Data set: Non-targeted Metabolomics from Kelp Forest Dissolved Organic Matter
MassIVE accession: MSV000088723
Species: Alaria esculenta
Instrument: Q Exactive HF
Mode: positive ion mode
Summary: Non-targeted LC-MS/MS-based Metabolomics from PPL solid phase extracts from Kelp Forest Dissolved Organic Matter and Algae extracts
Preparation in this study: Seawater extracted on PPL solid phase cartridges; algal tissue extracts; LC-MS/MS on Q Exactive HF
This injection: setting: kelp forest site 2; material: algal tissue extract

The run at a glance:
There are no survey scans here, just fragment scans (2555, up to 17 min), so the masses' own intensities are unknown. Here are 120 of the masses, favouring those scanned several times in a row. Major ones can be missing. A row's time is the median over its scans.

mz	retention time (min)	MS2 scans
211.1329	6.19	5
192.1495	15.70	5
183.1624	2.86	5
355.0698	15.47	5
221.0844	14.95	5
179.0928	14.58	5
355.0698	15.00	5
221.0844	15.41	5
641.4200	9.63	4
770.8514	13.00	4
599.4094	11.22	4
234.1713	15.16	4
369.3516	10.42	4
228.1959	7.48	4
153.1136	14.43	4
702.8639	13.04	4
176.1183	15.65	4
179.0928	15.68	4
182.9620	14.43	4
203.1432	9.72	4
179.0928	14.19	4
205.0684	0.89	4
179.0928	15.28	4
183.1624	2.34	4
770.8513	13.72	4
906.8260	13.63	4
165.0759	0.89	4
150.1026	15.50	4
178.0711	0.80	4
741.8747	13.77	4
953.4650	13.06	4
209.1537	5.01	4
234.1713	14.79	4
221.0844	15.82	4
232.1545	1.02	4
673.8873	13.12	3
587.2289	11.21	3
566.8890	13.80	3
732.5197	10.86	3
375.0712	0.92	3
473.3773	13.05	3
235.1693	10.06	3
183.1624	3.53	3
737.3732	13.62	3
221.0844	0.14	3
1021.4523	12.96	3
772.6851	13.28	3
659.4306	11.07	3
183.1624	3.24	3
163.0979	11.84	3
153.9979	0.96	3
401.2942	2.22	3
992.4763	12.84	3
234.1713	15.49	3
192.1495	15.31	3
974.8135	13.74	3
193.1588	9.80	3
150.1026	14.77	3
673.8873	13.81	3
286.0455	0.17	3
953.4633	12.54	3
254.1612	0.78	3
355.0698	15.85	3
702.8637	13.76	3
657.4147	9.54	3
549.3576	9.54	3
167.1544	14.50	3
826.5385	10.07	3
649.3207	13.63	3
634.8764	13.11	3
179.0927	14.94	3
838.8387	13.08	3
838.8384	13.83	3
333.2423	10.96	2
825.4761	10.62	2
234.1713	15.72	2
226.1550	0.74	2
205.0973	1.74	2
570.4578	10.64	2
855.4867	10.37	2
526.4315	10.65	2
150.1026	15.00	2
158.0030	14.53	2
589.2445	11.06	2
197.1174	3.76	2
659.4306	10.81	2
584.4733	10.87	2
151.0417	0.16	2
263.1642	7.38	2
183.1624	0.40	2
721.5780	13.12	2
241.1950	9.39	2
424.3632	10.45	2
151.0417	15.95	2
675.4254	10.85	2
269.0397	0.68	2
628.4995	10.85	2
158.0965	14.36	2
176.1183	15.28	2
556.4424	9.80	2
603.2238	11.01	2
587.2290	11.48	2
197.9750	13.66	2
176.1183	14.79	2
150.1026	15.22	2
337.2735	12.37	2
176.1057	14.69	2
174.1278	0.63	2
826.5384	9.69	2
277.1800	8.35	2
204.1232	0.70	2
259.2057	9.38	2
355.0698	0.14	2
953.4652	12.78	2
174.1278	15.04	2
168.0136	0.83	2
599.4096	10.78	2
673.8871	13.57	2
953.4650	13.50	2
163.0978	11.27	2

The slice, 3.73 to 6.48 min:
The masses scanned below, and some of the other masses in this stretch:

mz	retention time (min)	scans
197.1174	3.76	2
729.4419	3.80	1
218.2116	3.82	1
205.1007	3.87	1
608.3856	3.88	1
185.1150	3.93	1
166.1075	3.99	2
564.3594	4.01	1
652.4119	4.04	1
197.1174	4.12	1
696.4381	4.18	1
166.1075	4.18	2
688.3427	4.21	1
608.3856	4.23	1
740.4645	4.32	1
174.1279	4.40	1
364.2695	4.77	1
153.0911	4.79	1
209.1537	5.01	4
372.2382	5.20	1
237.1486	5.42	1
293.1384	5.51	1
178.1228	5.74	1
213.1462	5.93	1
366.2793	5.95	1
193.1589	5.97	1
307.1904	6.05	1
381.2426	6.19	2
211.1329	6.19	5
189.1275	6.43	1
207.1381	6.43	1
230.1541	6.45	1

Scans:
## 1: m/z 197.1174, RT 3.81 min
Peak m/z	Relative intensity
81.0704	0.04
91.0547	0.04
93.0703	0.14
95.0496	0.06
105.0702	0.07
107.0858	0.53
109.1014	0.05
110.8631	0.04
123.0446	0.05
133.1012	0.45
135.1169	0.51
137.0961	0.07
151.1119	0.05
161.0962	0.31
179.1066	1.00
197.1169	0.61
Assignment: Neutral formula C11H16O3 ([M+H]+); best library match Loliolide, SMILES CC1(C)CC(O)CC2(C)OC(=O)C=C12.
Peak assignments: 81.0704 = C6H9+ | 91.0547 = C7H7+ | 93.0703 = C7H9+ | 95.0496 = C6H7O+ | 105.0702 = C8H9+ loss of C3H8O3 | 107.0858 = C8H11+ loss of C3H6O3 | 109.1014 = C8H13+ loss of C3H4O3 | 123.0446 = C7H7O2+ loss of C4H10O | 133.1012 = C10H13+ loss of CH2O2 + H2O | 135.1169 = C10H15+ loss of CH2O3 | 137.0961 = C9H13O+ loss of C2H4O2 | 151.1119 = C10H15O+ loss of CH2O2 | 161.0962 = C11H13O+ loss of 2 H2O | 179.1066 = C11H15O2+ loss of H2O | 197.1169 = C11H17O3+ (precursor)

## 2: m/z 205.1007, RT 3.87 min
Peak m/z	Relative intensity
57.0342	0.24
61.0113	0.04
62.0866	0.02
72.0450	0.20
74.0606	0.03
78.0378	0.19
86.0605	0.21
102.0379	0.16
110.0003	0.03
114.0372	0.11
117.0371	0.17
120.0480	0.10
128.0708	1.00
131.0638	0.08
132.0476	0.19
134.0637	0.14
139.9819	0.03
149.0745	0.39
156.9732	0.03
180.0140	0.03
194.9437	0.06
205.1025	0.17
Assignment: C8H17N2O2S+; most likely C8H16N2O2S as [M+H]+. No structure assigned. Likely class: Carboxylic acids and derivatives.
Candidates for C8H16N2O2S [M+H]+, with the chance of each: CCC(=O)NCCC(=O)NCCS (in silico), p=0.10 | not listed, p=0.90
Peak assignments: 57.0342 = C3H5O+ | 72.0450 = C3H6NO+ | 78.0378 = C2H8NS+ | 86.0605 = C4H8NO+ | 102.0379 = C4H8NS+ | 114.0372 = C5H8NS+ loss of C3H9NO2 | 117.0371 = C5H9OS+ loss of C3H8N2O | 120.0480 = C4H10NOS+ loss of C4H7NO | 128.0708 = C6H10NO2+ loss of C2H7NS | 131.0638 = C5H11N2S+ loss of C3H6O2 | 132.0476 = C5H10NOS+ loss of C3H7NO | 134.0637 = C5H12NOS+ loss of C3H5NO | 149.0745 = C5H13N2OS+ loss of C3H4O | 205.1025 = C8H17N2O2S+ (precursor)

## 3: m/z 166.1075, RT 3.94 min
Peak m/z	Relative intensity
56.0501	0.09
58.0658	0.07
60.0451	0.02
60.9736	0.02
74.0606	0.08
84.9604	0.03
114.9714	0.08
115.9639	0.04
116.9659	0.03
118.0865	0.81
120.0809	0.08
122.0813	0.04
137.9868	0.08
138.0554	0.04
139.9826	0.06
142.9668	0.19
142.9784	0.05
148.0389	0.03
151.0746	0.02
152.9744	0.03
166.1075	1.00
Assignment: Ion formula C6H16NO4+; adduct and structure open.
Candidates for C6H15NO4 [M+H]+, with the chance of each: 2-hydroxy-N,N-bis(2-hydroxyethyl)ethanamine oxide, [O-][N+](CCO)(CCO)CCO, p=0.45 | not listed, p=0.55
Peak assignments: 56.0501 = C3H6N+ | 58.0658 = C3H8N+ | 74.0606 = C3H8NO+ loss of C3H8O3 | 118.0865 = C5H12NO2+ loss of CH4O2 | 122.0813 = C4H12NO3+ loss of C2H4O | 166.1075 = C6H16NO4+ (precursor)

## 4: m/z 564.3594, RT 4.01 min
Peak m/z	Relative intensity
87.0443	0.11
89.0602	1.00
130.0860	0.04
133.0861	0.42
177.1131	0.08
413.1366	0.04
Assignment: dodecaethylene glycol, OCCOCCOCCOCCOCCOCCOCCOCCOCCOCCOCCOCCO; C24H50O13, [M+NH4]+. No standard was run. Likely class: Organooxygen compounds.
Candidates for C24H50O13 [M+NH4]+, with the chance of each: dodecaethylene glycol, OCCOCCOCCOCCOCCOCCOCCOCCOCCOCCOCCOCCO, p=0.96 | not listed, p=0.04
Peak assignments: 87.0443 = C4H7O2+ | 89.0602 = C4H9O2+ | 133.0861 = C6H13O3+ | 177.1131 = C8H17O4+

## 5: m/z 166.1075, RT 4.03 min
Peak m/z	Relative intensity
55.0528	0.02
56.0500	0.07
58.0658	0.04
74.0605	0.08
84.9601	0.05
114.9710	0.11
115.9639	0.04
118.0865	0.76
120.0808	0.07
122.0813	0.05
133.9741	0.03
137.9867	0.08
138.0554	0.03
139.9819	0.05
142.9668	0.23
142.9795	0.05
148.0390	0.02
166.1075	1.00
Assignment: Ion formula C6H16NO4+; adduct and structure open.
Candidates for C6H15NO4 [M+H]+, with the chance of each: 2-hydroxy-N,N-bis(2-hydroxyethyl)ethanamine oxide, [O-][N+](CCO)(CCO)CCO, p=0.45 | not listed, p=0.55
Peak assignments: 56.0500 = C3H6N+ | 58.0658 = C3H8N+ | 74.0605 = C3H8NO+ loss of C3H8O3 | 118.0865 = C5H12NO2+ loss of CH4O2 | 122.0813 = C4H12NO3+ loss of C2H4O | 166.1075 = C6H16NO4+ (precursor)

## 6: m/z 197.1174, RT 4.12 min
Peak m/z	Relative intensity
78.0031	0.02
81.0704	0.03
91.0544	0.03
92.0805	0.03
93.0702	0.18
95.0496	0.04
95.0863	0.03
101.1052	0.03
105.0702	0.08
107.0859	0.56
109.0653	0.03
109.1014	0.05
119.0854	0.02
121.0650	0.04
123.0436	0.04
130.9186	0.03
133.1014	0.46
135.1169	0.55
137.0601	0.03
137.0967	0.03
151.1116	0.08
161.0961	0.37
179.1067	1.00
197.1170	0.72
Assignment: Neutral formula C11H16O3 ([M+H]+); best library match Loliolide, SMILES CC1(C)CC(O)CC2(C)OC(=O)C=C12. Compound class: Organoheterocyclic compounds > Benzofurans.
Peak assignments: 81.0704 = C6H9+ | 91.0544 = C7H7+ | 93.0702 = C7H9+ | 95.0496 = C6H7O+ | 95.0863 = C7H11+ | 105.0702 = C8H9+ loss of C3H8O3 | 107.0859 = C8H11+ loss of C3H6O3 | 109.0653 = C7H9O+ loss of C4H8O2 | 109.1014 = C8H13+ loss of C3H4O3 | 119.0854 = C9H11+ loss of C2H6O3 | 121.0650 = C8H9O+ loss of C3H8O2 | 123.0436 = C7H7O2+ loss of C4H10O | 133.1014 = C10H13+ loss of CH2O2 + H2O | 135.1169 = C10H15+ loss of CH2O3 | 137.0601 = C8H9O2+ loss of C3H8O | 137.0967 = C9H13O+ loss of C2H4O2 | 151.1116 = C10H15O+ loss of CH2O2 | 161.0961 = C11H13O+ loss of 2 H2O | 179.1067 = C11H15O2+ loss of H2O | 197.1170 = C11H17O3+ (precursor)

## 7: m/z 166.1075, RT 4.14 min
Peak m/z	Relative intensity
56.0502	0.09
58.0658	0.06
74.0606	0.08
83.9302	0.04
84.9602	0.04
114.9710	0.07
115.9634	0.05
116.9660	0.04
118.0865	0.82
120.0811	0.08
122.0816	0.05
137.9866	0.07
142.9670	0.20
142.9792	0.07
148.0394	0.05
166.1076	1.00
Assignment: Ion formula C6H16NO4+; adduct and structure open.
Candidates for C6H15NO4 [M+H]+, with the chance of each: 2-hydroxy-N,N-bis(2-hydroxyethyl)ethanamine oxide, [O-][N+](CCO)(CCO)CCO, p=0.45 | not listed, p=0.55
Peak assignments: 56.0502 = C3H6N+ | 58.0658 = C3H8N+ | 74.0606 = C3H8NO+ loss of C3H8O3 | 118.0865 = C5H12NO2+ loss of CH4O2 | 122.0816 = C4H12NO3+ loss of C2H4O | 166.1076 = C6H16NO4+ (precursor)

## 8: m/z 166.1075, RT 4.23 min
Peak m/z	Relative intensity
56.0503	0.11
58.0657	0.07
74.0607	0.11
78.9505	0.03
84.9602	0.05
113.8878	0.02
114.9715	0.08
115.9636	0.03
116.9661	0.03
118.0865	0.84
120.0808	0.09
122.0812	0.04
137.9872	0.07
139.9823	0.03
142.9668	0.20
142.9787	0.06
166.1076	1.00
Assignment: Ion formula C6H16NO4+; adduct and structure open.
Candidates for C6H15NO4 [M+H]+, with the chance of each: 2-hydroxy-N,N-bis(2-hydroxyethyl)ethanamine oxide, [O-][N+](CCO)(CCO)CCO, p=0.45 | not listed, p=0.55
Peak assignments: 56.0503 = C3H6N+ | 58.0657 = C3H8N+ | 74.0607 = C3H8NO+ loss of C3H8O3 | 118.0865 = C5H12NO2+ loss of CH4O2 | 122.0812 = C4H12NO3+ loss of C2H4O | 166.1076 = C6H16NO4+ (precursor)

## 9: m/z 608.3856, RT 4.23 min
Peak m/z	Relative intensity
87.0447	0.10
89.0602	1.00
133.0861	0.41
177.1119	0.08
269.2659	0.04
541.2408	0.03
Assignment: HO-PEG13-OH, OCCOCCOCCOCCOCCOCCOCCOCCOCCOCCOCCOCCOCCO; C26H54O14, [M+NH4]+. No standard was run. Likely class: Organooxygen compounds.
Candidates for C26H54O14 [M+NH4]+, with the chance of each: HO-PEG13-OH, OCCOCCOCCOCCOCCOCCOCCOCCOCCOCCOCCOCCOCCO, p=0.97 | not listed, p=0.03
Peak assignments: 87.0447 = C4H7O2+ | 89.0602 = C4H9O2+ | 133.0861 = C6H13O3+ | 177.1119 = C8H17O4+

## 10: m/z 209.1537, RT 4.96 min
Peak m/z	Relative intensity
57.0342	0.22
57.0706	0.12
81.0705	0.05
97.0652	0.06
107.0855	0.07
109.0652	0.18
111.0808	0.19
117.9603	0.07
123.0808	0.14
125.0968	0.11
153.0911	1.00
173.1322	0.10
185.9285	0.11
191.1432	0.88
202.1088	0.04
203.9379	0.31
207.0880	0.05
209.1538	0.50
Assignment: C13H21O2+; most likely C13H20O2 as [M+H]+. No structure assigned.
Peak assignments: 57.0342 = C3H5O+ | 57.0706 = C4H9+ | 81.0705 = C6H9+ | 97.0652 = C6H9O+ | 107.0855 = C8H11+ | 109.0652 = C7H9O+ | 111.0808 = C7H11O+ loss of C6H10O | 123.0808 = C8H11O+ loss of C5H10O | 125.0968 = C8H13O+ loss of C5H8O | 153.0911 = C9H13O2+ loss of C4H8 | 173.1322 = C13H17+ loss of 2 H2O | 191.1432 = C13H19O+ loss of H2O | 209.1538 = C13H21O2+ (precursor)

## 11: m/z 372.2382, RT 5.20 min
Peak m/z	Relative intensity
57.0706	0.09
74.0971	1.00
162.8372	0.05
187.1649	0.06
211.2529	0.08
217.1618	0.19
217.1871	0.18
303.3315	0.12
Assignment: Tentative composition C19H34NO6+.
Peak assignments: 57.0706 = C4H9+ | 74.0971 = C4H12N+

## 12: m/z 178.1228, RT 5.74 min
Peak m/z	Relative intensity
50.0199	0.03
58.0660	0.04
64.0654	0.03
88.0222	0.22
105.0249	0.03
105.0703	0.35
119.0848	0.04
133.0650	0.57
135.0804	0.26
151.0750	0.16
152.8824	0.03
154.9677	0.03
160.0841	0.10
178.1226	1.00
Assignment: Ion formula C11H16NO+; adduct and structure open. This ion alone may not settle the call.
Peak assignments: 58.0660 = C3H8N+ | 105.0703 = C8H9+ loss of C3H7NO | 133.0650 = C9H9O+ loss of C2H7N | 135.0804 = C9H11O+ loss of C2H5N | 178.1226 = C11H16NO+ (precursor)

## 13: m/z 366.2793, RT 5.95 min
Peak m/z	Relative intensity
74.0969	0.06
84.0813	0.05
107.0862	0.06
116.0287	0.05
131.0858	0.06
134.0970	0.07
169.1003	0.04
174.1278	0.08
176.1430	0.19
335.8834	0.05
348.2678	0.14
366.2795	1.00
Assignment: Ion formula C25H36NO+; adduct and structure open.
Candidates for C25H35NO [M+H]+, with the chance of each: C#CC1(O)CCC2C3CC=C4C=C(N5CCCC5)CCC4(C)C3CCC21C, p=0.26 | C#CC1(O)CCC2C3CC=C4C=C(N5CCCCC5)CCC4C3CCC21C (in silico), p=0.07 | C#CC1(O)CCC2C3CC=C4C=C(N5CCCC5)CCC4C3CCC21CC, p=0.05 | not listed, p=0.62
Peak assignments: 74.0969 = C4H12N+ | 84.0813 = C5H10N+ | 107.0862 = C8H11+ | 131.0858 = C10H11+ | 134.0970 = C9H12N+ | 174.1278 = C12H16N+ | 176.1430 = C12H18N+ | 366.2795 = C25H36NO+ (precursor)

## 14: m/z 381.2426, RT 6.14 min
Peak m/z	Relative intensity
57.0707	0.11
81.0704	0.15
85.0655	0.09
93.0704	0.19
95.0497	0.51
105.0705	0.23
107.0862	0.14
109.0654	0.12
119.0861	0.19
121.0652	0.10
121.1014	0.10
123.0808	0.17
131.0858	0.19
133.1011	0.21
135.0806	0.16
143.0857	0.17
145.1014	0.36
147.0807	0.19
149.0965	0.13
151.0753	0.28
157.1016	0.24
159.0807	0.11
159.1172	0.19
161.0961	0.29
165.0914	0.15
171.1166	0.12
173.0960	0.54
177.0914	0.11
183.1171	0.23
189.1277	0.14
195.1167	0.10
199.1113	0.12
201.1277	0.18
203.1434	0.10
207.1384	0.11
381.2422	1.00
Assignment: Ion formula C25H33O3+; adduct and structure open.
Peak assignments: 57.0707 = C4H9+ | 81.0704 = C6H9+ | 85.0655 = C5H9O+ | 93.0704 = C7H9+ | 95.0497 = C6H7O+ | 105.0705 = C8H9+ | 107.0862 = C8H11+ | 109.0654 = C7H9O+ | 119.0861 = C9H11+ | 121.0652 = C8H9O+ | 121.1014 = C9H13+ | 123.0808 = C8H11O+ | 131.0858 = C10H11+ | 133.1011 = C10H13+ | 135.0806 = C9H11O+ | 143.0857 = C11H11+ | 145.1014 = C11H13+ | 147.0807 = C10H11O+ | 149.0965 = C10H13O+ | 151.0753 = C9H11O2+ | 157.1016 = C12H13+ | 159.0807 = C11H11O+ | 159.1172 = C12H15+ | 161.0961 = C11H13O+ | 165.0914 = C10H13O2+ | 171.1166 = C13H15+ | 173.0960 = C12H13O+ | 177.0914 = C11H13O2+ | 183.1171 = C14H15+ | 189.1277 = C13H17O+ | 195.1167 = C15H15+ | 201.1277 = C14H17O+ | 203.1434 = C14H19O+ | 207.1384 = C13H19O2+ | 381.2422 = C25H33O3+ (precursor)

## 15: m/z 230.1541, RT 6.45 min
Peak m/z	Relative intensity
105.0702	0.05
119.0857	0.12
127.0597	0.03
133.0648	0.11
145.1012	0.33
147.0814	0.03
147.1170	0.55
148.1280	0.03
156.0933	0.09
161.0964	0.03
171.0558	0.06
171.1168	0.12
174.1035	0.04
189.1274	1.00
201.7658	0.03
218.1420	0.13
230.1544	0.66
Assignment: Ion formula C15H20NO+; adduct and structure open.
Peak assignments: 105.0702 = C8H9+ | 119.0857 = C9H11+ | 133.0648 = C9H9O+ loss of C6H11N | 145.1012 = C11H13+ loss of C4H7NO | 147.1170 = C11H15+ loss of C4H5NO | 171.1168 = C13H15+ loss of C2H5NO | 189.1274 = C13H17O+ loss of C2H3N | 230.1544 = C15H20NO+ (precursor)

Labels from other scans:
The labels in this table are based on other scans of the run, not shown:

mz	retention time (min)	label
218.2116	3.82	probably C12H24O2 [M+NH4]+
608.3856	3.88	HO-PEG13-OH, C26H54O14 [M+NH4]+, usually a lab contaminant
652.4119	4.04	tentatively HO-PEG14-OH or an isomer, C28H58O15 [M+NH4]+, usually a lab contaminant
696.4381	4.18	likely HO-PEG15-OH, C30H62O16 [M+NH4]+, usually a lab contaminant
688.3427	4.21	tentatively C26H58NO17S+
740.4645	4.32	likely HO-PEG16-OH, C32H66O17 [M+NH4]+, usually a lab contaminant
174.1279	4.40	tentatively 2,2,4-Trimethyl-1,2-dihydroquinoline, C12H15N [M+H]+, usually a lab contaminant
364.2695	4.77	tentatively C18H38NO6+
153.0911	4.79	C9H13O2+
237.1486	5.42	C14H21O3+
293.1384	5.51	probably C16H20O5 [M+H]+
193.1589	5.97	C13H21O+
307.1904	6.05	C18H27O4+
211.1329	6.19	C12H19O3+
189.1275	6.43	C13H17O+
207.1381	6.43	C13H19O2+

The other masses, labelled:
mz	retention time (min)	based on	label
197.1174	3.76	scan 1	putatively Loliolide, C11H16O3 [M+H]+
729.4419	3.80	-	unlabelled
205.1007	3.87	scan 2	probably C8H16N2O2S [M+H]+
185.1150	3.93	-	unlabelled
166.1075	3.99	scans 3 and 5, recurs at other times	C6H16NO4+ (perhaps background, or a peak's tail)
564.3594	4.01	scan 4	dodecaethylene glycol, C24H50O13 [M+NH4]+, usually a lab contaminant
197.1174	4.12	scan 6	putatively Loliolide, C11H16O3 [M+H]+
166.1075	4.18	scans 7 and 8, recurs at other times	C6H16NO4+ (perhaps background, or a peak's tail)
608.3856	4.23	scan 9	HO-PEG13-OH, C26H54O14 [M+NH4]+, usually a lab contaminant
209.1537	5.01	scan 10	probably C13H20O2 [M+H]+
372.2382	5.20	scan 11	tentatively C19H34NO6+
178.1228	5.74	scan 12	probably C11H16NO+
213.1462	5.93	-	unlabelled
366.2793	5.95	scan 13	C25H36NO+
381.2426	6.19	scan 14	C25H33O3+
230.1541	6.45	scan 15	C15H20NO+